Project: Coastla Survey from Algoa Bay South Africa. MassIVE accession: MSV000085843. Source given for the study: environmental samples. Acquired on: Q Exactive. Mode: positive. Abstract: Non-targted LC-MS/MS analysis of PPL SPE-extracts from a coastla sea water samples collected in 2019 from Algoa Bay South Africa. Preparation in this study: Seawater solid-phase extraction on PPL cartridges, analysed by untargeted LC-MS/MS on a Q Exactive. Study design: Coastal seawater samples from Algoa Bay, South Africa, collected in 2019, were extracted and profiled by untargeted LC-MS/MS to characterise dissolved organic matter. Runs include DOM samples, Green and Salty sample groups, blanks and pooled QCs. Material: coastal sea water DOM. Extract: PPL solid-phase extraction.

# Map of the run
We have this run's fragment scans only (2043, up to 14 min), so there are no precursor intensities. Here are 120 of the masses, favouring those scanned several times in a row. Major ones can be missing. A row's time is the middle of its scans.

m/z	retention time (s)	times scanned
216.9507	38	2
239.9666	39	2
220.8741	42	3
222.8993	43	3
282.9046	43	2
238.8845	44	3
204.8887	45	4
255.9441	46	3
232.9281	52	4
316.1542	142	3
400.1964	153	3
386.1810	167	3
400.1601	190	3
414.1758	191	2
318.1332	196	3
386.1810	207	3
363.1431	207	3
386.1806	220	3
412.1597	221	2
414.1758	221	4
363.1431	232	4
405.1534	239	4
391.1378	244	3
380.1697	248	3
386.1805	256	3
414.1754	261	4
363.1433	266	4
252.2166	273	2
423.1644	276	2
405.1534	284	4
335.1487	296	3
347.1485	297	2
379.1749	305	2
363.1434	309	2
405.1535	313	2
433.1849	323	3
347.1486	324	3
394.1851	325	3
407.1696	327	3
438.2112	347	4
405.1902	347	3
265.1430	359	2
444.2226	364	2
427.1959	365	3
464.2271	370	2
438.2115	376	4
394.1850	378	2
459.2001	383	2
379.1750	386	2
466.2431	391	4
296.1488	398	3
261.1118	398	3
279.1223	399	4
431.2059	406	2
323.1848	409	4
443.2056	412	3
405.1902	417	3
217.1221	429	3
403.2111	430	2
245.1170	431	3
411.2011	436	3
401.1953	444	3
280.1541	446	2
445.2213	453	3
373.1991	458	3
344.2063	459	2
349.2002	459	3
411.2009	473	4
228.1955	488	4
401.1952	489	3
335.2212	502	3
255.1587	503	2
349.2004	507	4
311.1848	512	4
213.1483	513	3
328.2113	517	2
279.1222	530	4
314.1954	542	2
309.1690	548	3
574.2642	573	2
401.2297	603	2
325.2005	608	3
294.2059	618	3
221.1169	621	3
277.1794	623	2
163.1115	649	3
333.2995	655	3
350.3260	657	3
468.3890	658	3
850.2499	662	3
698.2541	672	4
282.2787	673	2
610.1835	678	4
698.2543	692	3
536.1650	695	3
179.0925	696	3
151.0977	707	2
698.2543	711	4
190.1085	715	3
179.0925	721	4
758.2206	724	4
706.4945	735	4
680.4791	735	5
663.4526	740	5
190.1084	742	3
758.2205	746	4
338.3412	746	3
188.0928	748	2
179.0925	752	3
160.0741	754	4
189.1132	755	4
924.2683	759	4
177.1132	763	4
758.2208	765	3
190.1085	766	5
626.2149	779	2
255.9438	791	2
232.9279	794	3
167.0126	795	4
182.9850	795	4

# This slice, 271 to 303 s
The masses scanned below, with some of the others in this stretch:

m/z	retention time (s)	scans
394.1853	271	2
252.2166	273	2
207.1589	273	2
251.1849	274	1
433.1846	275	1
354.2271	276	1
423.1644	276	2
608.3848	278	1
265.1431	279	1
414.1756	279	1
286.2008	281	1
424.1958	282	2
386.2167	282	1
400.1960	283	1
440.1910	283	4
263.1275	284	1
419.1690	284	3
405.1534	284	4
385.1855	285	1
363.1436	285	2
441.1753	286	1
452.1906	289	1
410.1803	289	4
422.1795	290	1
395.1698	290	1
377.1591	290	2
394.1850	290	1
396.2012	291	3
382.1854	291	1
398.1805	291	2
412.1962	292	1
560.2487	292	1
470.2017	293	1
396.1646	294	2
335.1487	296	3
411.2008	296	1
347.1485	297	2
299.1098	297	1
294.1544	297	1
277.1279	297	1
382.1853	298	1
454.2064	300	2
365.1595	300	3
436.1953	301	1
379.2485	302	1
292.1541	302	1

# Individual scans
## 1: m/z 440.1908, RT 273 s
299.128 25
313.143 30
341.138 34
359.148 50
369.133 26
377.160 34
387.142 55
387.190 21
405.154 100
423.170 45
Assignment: Composition C21H30NO9+; not identified further.
Assigned peaks:
- 405.154: C21H25O8+ (loss of H2O + NH3)
- 387.190: C18H29NO8+•
- 377.160: C20H25O7+ (loss of CH5NO2)
- 299.128: C18H19O4+

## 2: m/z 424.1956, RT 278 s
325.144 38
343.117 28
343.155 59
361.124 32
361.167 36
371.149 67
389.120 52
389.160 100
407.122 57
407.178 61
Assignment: Ion C21H30NO8+, likely [M+NH4]+ of C21H26O8; structure open.
Assigned peaks:
- 389.160: C21H25O7+ (loss of H2O + NH3)
- 371.149: C21H23O6+ (loss of 2 H2O + NH3)
- 343.155: C20H23O5+
- 325.144: C20H21O4+

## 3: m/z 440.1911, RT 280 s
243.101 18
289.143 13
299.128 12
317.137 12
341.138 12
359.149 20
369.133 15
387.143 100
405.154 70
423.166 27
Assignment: Ion C21H30NO9+, likely [M+NH4]+ of C21H26O9; structure open.

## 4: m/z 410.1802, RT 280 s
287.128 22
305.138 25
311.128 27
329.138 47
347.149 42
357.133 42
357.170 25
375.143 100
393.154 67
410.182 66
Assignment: Ion C20H28NO8+, likely [M+NH4]+ of C20H24O8; structure open.

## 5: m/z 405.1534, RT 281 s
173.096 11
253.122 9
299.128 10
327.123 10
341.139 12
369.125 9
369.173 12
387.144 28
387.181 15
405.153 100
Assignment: Composition C21H25O8+; not identified further. A better scan would help confirm this.
Assigned peaks:
- 405.153: C21H25O8+ (precursor)
- 387.144: C21H23O7+ (loss of H2O)
- 341.139: C20H21O5+ (loss of CH2O2 + H2O)
- 327.123: C19H19O5+ (loss of C2H6O3)
- 299.128: C18H19O4+ (loss of C3H6O4)
- 253.122: C17H17O2+ (loss of C4H8O6)
- 173.096: C12H13O+

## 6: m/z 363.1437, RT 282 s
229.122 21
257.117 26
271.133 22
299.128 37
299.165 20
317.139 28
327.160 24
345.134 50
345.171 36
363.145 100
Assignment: Composition C19H23O7+; not identified further.
Assigned peaks:
- 363.145: C19H23O7+ (precursor)
- 345.134: C19H21O6+ (loss of H2O)
- 317.139: C18H21O5+ (loss of CH2O2)
- 299.128: C18H19O4+ (loss of CH2O2 + H2O)
- 271.133: C17H19O3+ (loss of C2H4O4)
- 257.117: C16H17O3+ (loss of C3H6O4)
- 229.122: C15H17O2+ (loss of C4H6O5)

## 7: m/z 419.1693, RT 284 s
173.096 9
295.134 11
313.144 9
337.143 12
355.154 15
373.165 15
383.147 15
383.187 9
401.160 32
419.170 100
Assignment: Ion C22H27O8+, likely [M+H]+ of C22H26O8; structure open.
Assigned peaks:
- 419.170: C22H27O8+ (precursor)
- 401.160: C22H25O7+ (loss of H2O)
- 373.165: C21H25O6+ (loss of CH2O2)
- 355.154: C21H23O5+ (loss of CH2O2 + H2O)
- 337.143: C21H21O4+
- 313.144: C19H21O4+ (loss of C3H6O4)
- 295.134: C19H19O3+ (loss of C3H8O5)
- 173.096: C12H13O+

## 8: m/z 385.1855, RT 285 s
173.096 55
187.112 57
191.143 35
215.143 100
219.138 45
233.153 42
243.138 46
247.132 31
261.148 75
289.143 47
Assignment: Ion C19H29O8+, likely [M+H]+ of C19H28O8; structure open. Likely class: Prenol lipids.
Assigned peaks:
- 289.143: C17H21O4+
- 261.148: C16H21O3+ (loss of C3H8O5)
- 243.138: C16H19O2+
- 233.153: C15H21O2+ (loss of C4H8O6)
- 219.138: C14H19O2+ (loss of C5H10O6)
- 215.143: C15H19O+ (loss of C4H10O7)
- 191.143: C13H19O+ (loss of C6H10O7)
- 187.112: C13H15O+ (loss of C6H14O7)
- 173.096: C12H13O+

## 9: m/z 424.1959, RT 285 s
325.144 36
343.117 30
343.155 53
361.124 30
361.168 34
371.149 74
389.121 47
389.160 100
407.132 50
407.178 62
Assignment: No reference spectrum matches. Formula: undetermined. Precursor loses H2O + NH3 to 389.160.

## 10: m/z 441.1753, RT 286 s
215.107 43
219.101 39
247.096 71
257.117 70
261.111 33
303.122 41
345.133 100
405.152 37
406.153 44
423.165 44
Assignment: Ion C21H29O10+, likely [M+H]+ of C21H28O10; structure open.
Assigned peaks:
- 423.165: C21H27O9+ (loss of H2O)
- 345.133: C19H21O6+
- 247.096: C14H15O4+ (loss of C7H14O6)
- 219.101: C13H15O3+
- 215.107: C14H15O2+

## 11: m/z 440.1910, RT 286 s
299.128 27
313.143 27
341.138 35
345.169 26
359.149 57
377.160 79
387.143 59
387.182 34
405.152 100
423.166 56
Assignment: Ion C21H30NO9+, likely [M+NH4]+ of C21H26O9; structure open.
Assigned peaks:
- 423.166: C21H27O9+ (loss of NH3)
- 377.160: C20H25O7+ (loss of CH5NO2)
- 359.149: C20H23O6+
- 345.169: C20H25O5+ (loss of CH5NO4)
- 341.138: C20H21O5+
- 313.143: C19H21O4+
- 299.128: C18H19O4+

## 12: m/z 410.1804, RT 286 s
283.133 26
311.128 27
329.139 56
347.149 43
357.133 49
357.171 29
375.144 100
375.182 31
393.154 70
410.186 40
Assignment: Ion C20H28NO8+, likely [M+NH4]+ of C20H24O8; structure open.
Assigned peaks:
- 410.186: C20H28NO8+ (precursor)
- 393.154: C20H25O8+ (loss of NH3)
- 375.144: C20H23O7+ (loss of H2O + NH3)
- 357.133: C20H21O6+ (loss of 2 H2O + NH3)
- 347.149: C19H23O6+ (loss of CH5NO2)
- 329.139: C19H21O5+
- 311.128: C19H19O4+
- 283.133: C18H19O3+

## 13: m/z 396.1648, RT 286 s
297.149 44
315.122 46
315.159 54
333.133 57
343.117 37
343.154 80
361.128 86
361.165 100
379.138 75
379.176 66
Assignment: Composition C19H26NO8+; not identified further.

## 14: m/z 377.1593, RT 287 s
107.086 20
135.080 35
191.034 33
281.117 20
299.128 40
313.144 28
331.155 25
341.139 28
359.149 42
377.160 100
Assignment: Composition C20H25O7+; not identified further.
Assigned peaks:
- 377.160: C20H25O7+ (precursor)
- 359.149: C20H23O6+ (loss of H2O)
- 341.139: C20H21O5+ (loss of 2 H2O)
- 331.155: C19H23O5+ (loss of CH2O2)
- 313.144: C19H21O4+ (loss of CH2O2 + H2O)
- 299.128: C18H19O4+ (loss of C2H6O3)
- 281.117: C18H17O3+
- 191.034: C10H7O4+ (loss of C10H18O3)
- 107.086: C8H11+

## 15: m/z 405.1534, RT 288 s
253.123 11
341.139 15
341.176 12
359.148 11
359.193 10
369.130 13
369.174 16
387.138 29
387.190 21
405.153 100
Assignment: Best ion formula, uncertain: C21H25O8+.
Assigned peaks:
- 405.153: C21H25O8+ (precursor)
- 341.139: C20H21O5+ (loss of CH2O2 + H2O)
- 253.123: C17H17O2+ (loss of C4H8O6)

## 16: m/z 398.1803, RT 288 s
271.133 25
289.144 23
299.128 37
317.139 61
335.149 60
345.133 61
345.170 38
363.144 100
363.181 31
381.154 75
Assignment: Ion C19H28NO8+, likely [M+NH4]+ of C19H24O8; structure open.
Assigned peaks:
- 363.144: C19H23O7+ (loss of H2O + NH3)
- 345.133: C19H21O6+ (loss of 2 H2O + NH3)
- 335.149: C18H23O6+ (loss of CH5NO2)
- 317.139: C18H21O5+
- 299.128: C18H19O4+
- 289.144: C17H21O4+ (loss of C2H7NO4)
- 271.133: C17H19O3+

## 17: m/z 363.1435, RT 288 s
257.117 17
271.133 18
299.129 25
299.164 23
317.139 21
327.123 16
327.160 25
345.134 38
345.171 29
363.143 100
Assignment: Ion C19H23O7+, likely [M+H]+ of C19H22O7; structure open.
Assigned peaks:
- 363.143: C19H23O7+ (precursor)
- 345.134: C19H21O6+ (loss of H2O)
- 327.123: C19H19O5+ (loss of 2 H2O)
- 317.139: C18H21O5+ (loss of CH2O2)
- 299.129: C18H19O4+ (loss of CH2O2 + H2O)
- 271.133: C17H19O3+ (loss of C2H4O4)
- 257.117: C16H17O3+ (loss of C3H6O4)

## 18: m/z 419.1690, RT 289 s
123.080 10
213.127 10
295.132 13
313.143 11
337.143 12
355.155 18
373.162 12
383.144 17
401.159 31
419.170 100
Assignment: Composition C22H27O8+; not identified further.
Assigned peaks:
- 419.170: C22H27O8+ (precursor)
- 401.159: C22H25O7+ (loss of H2O)
- 355.155: C21H23O5+ (loss of CH2O2 + H2O)
- 337.143: C21H21O4+
- 123.080: C8H11O+

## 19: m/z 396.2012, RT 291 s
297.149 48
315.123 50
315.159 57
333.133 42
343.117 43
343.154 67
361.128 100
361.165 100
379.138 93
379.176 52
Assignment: Ion C20H30NO7+, likely [M+NH4]+ of C20H26O7; structure open.
Assigned peaks:
- 379.176: C20H27O7+ (loss of NH3)
- 361.165: C20H25O6+ (loss of H2O + NH3)
- 343.154: C20H23O5+ (loss of 2 H2O + NH3)
- 333.133: C18H21O6+
- 315.159: C19H23O4+
- 315.123: C18H19O5+
- 297.149: C19H21O3+

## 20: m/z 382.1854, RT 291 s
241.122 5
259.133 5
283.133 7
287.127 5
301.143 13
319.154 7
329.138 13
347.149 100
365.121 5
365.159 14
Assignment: Ion C19H28NO7+, likely [M+NH4]+ of C19H24O7; structure open.
Assigned peaks:
- 365.159: C19H25O7+ (loss of NH3)
- 347.149: C19H23O6+ (loss of H2O + NH3)
- 329.138: C19H21O5+ (loss of 2 H2O + NH3)
- 319.154: C18H23O5+ (loss of CH5NO2)
- 283.133: C18H19O3+
- 259.133: C16H19O3+ (loss of C3H9NO4)
- 241.122: C16H17O2+

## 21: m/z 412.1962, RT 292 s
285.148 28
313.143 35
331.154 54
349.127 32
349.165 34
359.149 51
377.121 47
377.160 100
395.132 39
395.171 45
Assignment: Ion C20H30NO8+, likely [M+NH4]+ of C20H26O8; structure open.
Assigned peaks:
- 395.171: C20H27O8+ (loss of NH3)
- 377.160: C20H25O7+ (loss of H2O + NH3)
- 359.149: C20H23O6+ (loss of 2 H2O + NH3)
- 349.165: C19H25O6+ (loss of CH5NO2)
- 331.154: C19H23O5+
- 313.143: C19H21O4+
- 285.148: C18H21O3+

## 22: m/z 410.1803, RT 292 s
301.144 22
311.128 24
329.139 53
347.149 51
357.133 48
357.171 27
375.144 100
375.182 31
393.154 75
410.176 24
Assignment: Ion C20H28NO8+, likely [M+NH4]+ of C20H24O8; structure open.
Assigned peaks:
- 375.144: C20H23O7+ (loss of H2O + NH3)
- 357.133: C20H21O6+ (loss of 2 H2O + NH3)
- 347.149: C19H23O6+ (loss of CH5NO2)
- 329.139: C19H21O5+
- 311.128: C19H19O4+
- 301.144: C18H21O4+ (loss of C2H7NO4)

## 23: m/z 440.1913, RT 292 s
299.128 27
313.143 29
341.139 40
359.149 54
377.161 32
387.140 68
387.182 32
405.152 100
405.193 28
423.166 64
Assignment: Ion C21H30NO9+, likely [M+NH4]+ of C21H26O9; structure open.
Assigned peaks:
- 423.166: C21H27O9+ (loss of NH3)
- 377.161: C20H25O7+ (loss of CH5NO2)
- 359.149: C20H23O6+
- 341.139: C20H21O5+
- 313.143: C19H21O4+
- 299.128: C18H19O4+

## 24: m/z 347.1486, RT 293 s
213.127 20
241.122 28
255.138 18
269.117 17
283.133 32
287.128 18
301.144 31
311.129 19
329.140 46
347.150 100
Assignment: Composition C19H23O6+; not identified further.
Assigned peaks:
- 347.150: C19H23O6+ (precursor)
- 329.140: C19H21O5+ (loss of H2O)
- 311.129: C19H19O4+ (loss of 2 H2O)
- 301.144: C18H21O4+ (loss of CH2O2)
- 287.128: C17H19O4+ (loss of C2H4O2)
- 283.133: C18H19O3+ (loss of CH2O2 + H2O)
- 269.117: C17H17O3+ (loss of C2H6O3)
- 255.138: C17H19O2+ (loss of C2H4O4)
- 241.122: C16H17O2+ (loss of C3H6O4)
- 213.127: C15H17O+ (loss of C4H6O5)

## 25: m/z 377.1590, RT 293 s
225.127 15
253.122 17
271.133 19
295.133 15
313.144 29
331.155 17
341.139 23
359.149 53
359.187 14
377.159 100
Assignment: Best ion formula, uncertain: C20H25O7+.
Assigned peaks:
- 377.159: C20H25O7+ (precursor)
- 359.149: C20H23O6+ (loss of H2O)
- 341.139: C20H21O5+ (loss of 2 H2O)
- 331.155: C19H23O5+ (loss of CH2O2)
- 313.144: C19H21O4+ (loss of CH2O2 + H2O)
- 295.133: C19H19O3+
- 271.133: C17H19O3+ (loss of C3H6O4)
- 253.122: C17H17O2+ (loss of C3H8O5)
- 225.127: C16H17O+ (loss of C4H8O6)

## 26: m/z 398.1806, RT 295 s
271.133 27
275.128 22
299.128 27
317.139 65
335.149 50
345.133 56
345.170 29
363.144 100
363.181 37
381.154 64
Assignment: Ion C19H28NO8+, likely [M+NH4]+ of C19H24O8; structure open.
Assigned peaks:
- 363.144: C19H23O7+ (loss of H2O + NH3)
- 345.133: C19H21O6+ (loss of 2 H2O + NH3)
- 335.149: C18H23O6+ (loss of CH5NO2)
- 317.139: C18H21O5+
- 299.128: C18H19O4+
- 275.128: C16H19O4+ (loss of C3H9NO4)
- 271.133: C17H19O3+

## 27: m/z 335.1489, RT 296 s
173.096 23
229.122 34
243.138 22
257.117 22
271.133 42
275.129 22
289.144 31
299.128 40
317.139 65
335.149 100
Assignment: Composition C18H23O6+; not identified further.
Assigned peaks:
- 335.149: C18H23O6+ (precursor)
- 317.139: C18H21O5+ (loss of H2O)
- 299.128: C18H19O4+ (loss of 2 H2O)
- 289.144: C17H21O4+ (loss of CH2O2)
- 275.129: C16H19O4+ (loss of C2H4O2)
- 271.133: C17H19O3+ (loss of CH2O2 + H2O)
- 243.138: C16H19O2+ (loss of C2H4O4)
- 229.122: C15H17O2+ (loss of C3H6O4)
- 173.096: C12H13O+ (loss of C6H10O5)

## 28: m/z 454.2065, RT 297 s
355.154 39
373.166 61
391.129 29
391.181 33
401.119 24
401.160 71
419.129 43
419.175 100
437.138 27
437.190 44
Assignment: Ion C22H32NO9+, likely [M+NH4]+ of C22H28O9; structure open.

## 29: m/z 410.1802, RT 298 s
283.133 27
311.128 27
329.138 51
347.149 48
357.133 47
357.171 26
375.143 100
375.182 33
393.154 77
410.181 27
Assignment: Ion C20H28NO8+, likely [M+NH4]+ of C20H24O8; structure open.
Assigned peaks:
- 410.181: C20H28NO8+ (precursor)
- 393.154: C20H25O8+ (loss of NH3)
- 375.143: C20H23O7+ (loss of H2O + NH3)
- 347.149: C19H23O6+ (loss of CH5NO2)
- 329.138: C19H21O5+
- 311.128: C19H19O4+
- 283.133: C18H19O3+

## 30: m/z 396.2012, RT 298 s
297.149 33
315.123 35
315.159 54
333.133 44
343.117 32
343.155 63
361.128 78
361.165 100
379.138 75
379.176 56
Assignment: Ion C20H30NO7+, likely [M+NH4]+ of C20H26O7; structure open.
Assigned peaks:
- 379.176: C20H27O7+ (loss of NH3)
- 361.165: C20H25O6+ (loss of H2O + NH3)
- 343.155: C20H23O5+ (loss of 2 H2O + NH3)
- 333.133: C18H21O6+
- 315.159: C19H23O4+
- 315.123: C18H19O5+
- 297.149: C19H21O3+

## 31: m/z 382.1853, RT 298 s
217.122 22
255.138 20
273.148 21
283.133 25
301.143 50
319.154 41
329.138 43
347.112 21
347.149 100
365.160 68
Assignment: Ion C19H28NO7+, likely [M+NH4]+ of C19H24O7; structure open.
Assigned peaks:
- 365.160: C19H25O7+ (loss of NH3)
- 347.149: C19H23O6+ (loss of H2O + NH3)
- 329.138: C19H21O5+ (loss of 2 H2O + NH3)
- 319.154: C18H23O5+ (loss of CH5NO2)
- 301.143: C18H21O4+
- 283.133: C18H19O3+
- 255.138: C17H19O2+
- 217.122: C14H17O2+ (loss of C5H11NO5)

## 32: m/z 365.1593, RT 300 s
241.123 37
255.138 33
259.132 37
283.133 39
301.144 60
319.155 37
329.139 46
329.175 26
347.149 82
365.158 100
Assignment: Composition C19H25O7+; not identified further.
Assigned peaks:
- 365.158: C19H25O7+ (precursor)
- 347.149: C19H23O6+ (loss of H2O)
- 329.139: C19H21O5+ (loss of 2 H2O)
- 319.155: C18H23O5+ (loss of CH2O2)
- 301.144: C18H21O4+ (loss of CH2O2 + H2O)
- 283.133: C18H19O3+
- 255.138: C17H19O2+ (loss of C2H6O5)
- 241.123: C16H17O2+ (loss of C3H8O5)

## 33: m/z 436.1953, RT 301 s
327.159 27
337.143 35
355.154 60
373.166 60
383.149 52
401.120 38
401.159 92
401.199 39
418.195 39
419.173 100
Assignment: Likely metal adduct ion.

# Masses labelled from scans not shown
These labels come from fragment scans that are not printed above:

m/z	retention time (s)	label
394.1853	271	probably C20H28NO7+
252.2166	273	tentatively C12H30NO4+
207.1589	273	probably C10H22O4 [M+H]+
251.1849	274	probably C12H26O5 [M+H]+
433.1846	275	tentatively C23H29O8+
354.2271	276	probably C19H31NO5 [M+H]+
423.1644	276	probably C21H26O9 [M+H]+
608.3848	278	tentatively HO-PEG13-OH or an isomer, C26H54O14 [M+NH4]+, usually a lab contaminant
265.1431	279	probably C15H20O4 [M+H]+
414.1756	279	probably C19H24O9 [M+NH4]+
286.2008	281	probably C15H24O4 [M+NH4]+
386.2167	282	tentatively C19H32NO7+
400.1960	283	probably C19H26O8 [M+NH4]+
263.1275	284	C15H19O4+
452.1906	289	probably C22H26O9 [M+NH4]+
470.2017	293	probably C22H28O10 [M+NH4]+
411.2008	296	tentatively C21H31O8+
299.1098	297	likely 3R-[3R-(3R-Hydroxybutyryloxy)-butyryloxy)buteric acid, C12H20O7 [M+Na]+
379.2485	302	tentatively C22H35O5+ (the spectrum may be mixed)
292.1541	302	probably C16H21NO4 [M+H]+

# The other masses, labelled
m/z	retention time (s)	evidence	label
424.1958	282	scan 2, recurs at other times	probably C21H26O8 [M+NH4]+ (perhaps background, or a peak's tail)
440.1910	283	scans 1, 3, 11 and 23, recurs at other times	probably C21H26O9 [M+NH4]+ (perhaps background, or a peak's tail)
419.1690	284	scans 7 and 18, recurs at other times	probably C22H26O8 [M+H]+ (perhaps background, or a peak's tail)
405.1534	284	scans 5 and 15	probably C21H25O8+
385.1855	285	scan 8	probably C19H28O8 [M+H]+
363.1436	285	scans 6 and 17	probably C19H22O7 [M+H]+
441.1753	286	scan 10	probably C21H28O10 [M+H]+
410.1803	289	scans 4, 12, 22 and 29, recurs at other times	probably C20H24O8 [M+NH4]+ (perhaps background, or a peak's tail)
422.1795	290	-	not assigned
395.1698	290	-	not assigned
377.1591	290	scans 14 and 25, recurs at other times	C20H25O7+ (perhaps background, or a peak's tail)
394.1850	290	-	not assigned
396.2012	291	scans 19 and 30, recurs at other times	probably C20H26O7 [M+NH4]+ (perhaps background, or a peak's tail)
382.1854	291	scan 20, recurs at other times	probably C19H24O7 [M+NH4]+ (perhaps background, or a peak's tail)
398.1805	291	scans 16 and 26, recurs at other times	probably C19H24O8 [M+NH4]+ (perhaps background, or a peak's tail)
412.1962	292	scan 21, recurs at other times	probably C20H26O8 [M+NH4]+ (perhaps background, or a peak's tail)
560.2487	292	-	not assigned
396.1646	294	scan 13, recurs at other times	probably C19H26NO8+ (perhaps background, or a peak's tail)
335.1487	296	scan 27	C18H23O6+
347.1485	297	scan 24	C19H23O6+
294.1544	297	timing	probably [M+NH4]+ of the molecule that gives 299.1098 (C12H20O7)
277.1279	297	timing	probably [M+H]+ of the molecule that gives 299.1098 (C12H20O7)
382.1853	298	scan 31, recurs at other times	probably C19H24O7 [M+NH4]+ (perhaps background, or a peak's tail)
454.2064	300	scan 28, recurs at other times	probably C22H28O9 [M+NH4]+ (perhaps background, or a peak's tail)
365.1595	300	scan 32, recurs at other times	C19H25O7+ (perhaps background, or a peak's tail)
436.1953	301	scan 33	probably a metal adduct ion

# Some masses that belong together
- At 297 s, 3 masses probably come from one molecule, likely 3R-[3R-(3R-Hydroxybutyryloxy)-butyryloxy)buteric acid (C12H20O7): 299.1098 [M+Na]+, 277.1279 [M+H]+ and 294.1544 [M+NH4]+.